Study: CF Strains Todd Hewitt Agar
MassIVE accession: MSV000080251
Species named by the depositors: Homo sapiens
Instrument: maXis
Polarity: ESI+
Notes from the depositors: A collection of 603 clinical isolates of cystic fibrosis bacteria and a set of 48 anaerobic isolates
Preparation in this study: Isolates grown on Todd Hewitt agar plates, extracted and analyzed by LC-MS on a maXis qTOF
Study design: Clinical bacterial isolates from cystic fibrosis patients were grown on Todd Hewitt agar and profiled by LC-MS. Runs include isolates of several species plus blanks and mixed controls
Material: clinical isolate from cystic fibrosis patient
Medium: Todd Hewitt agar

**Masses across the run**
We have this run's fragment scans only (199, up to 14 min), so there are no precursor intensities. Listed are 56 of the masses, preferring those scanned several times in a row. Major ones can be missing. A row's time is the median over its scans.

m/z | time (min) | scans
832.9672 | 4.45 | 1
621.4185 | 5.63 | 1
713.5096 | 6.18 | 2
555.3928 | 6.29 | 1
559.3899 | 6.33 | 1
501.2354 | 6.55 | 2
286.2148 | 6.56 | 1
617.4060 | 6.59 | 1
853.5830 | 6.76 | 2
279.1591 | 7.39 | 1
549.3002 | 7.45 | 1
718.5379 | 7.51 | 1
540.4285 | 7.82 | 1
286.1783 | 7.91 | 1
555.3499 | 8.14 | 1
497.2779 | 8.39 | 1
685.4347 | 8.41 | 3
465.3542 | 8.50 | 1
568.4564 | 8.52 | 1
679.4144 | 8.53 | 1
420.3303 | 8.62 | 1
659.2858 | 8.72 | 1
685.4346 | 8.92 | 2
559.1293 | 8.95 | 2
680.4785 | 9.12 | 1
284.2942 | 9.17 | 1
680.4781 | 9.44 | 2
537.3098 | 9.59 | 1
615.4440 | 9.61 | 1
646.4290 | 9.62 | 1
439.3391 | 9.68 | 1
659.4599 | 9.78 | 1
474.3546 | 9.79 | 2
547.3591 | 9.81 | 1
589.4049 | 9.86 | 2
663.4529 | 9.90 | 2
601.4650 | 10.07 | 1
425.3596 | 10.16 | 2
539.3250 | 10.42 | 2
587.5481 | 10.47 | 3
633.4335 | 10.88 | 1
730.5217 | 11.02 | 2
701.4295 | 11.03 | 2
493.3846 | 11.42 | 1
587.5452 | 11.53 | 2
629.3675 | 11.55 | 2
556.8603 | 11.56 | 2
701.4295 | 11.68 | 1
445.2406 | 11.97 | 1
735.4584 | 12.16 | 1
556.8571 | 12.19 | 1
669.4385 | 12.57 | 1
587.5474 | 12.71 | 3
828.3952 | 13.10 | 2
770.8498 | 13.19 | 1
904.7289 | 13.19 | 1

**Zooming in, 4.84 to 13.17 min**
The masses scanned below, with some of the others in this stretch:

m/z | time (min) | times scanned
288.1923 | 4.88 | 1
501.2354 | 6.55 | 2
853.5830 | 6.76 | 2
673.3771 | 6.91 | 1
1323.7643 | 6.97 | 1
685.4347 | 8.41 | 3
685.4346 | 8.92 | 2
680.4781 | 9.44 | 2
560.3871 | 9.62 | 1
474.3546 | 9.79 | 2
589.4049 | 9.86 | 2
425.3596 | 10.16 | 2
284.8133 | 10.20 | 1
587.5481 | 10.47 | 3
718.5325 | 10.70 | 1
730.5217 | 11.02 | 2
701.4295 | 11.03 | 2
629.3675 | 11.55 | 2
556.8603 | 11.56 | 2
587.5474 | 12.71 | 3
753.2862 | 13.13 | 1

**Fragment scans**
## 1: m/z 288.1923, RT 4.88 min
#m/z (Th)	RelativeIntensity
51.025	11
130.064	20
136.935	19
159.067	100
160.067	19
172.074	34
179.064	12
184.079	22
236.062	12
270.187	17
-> Not annotated.

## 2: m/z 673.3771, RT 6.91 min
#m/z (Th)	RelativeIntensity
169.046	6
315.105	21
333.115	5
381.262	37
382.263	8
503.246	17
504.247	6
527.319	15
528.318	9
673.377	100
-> [M+Na]+ of C32H58O13; a weak lead is Rha-Rha-C10-C10, CCCCCCCC(CC(=O)O)OC(=O)CC(CCCCCCC)OC1OC(C)C(O)C(O)C1OC1OC(C)C(O)C(O)C1O or something close to it. Estimated probability 0.64. Class: Fatty Acyls.
Annotated peaks: 673.377 C32H58NaO13+ (precursor) | 169.046 C6H10NaO4+

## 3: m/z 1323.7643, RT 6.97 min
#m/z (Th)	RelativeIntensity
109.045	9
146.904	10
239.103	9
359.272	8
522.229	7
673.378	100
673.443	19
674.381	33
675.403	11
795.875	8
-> Appears at about the same time as scan 2, and together they fit one molecule, C32H58O13, as [M+Na]+ there and [2M+Na]+ here. So this ion is probably C64H116NaO26+.

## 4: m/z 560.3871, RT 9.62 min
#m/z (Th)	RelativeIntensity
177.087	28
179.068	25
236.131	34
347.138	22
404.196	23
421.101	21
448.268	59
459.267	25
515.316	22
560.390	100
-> Ion formula probably C31H55NNaO6+. A better scan would help confirm this.

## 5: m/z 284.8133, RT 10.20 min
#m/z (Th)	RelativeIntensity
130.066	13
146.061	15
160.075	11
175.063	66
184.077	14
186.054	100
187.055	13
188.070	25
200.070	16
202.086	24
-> Not annotated.

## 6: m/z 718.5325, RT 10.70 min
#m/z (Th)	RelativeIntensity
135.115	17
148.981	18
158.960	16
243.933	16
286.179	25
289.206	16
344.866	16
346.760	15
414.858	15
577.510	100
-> The ion is C39H77NO8P+. A better scan would help confirm this.

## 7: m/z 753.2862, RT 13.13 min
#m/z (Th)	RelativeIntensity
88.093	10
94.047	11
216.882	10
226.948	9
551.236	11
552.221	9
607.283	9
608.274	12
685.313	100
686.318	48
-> Candidate ion formulas, none certain: C39H49N2O9S2+ 0.22.

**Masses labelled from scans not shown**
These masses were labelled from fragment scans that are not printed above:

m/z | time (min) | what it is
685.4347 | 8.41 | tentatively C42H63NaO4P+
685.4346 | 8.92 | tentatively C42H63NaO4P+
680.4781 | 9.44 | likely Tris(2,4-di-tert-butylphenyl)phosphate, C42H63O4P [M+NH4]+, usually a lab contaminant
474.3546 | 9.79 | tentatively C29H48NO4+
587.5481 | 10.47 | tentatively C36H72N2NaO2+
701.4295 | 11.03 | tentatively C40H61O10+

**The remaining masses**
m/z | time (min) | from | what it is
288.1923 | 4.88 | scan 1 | unknown
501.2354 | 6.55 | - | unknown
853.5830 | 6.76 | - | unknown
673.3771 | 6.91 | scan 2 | tentatively Rha-Rha-C10-C10 or an isomer, C32H58O13 [M+Na]+
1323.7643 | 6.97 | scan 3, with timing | probably [2M+Na]+ of the molecule that gives 673.3771 (tentatively Rha-Rha-C10-C10 or an isomer)
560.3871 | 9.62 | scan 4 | tentatively C31H55NNaO6+
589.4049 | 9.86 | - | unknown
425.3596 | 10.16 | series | probably an ethoxylated polymer, in a series 44.026 Da apart in neutral mass
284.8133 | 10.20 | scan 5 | unknown
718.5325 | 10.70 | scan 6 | probably C39H77NO8P+
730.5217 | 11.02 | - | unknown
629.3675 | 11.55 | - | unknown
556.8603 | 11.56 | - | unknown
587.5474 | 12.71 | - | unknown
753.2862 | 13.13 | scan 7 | unknown

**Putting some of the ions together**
- At 6.91 min, 2 masses probably come from one molecule, tentatively Rha-Rha-C10-C10 or an isomer (C32H58O13): 673.3771 [M+Na]+ and 1323.7643 [2M+Na]+.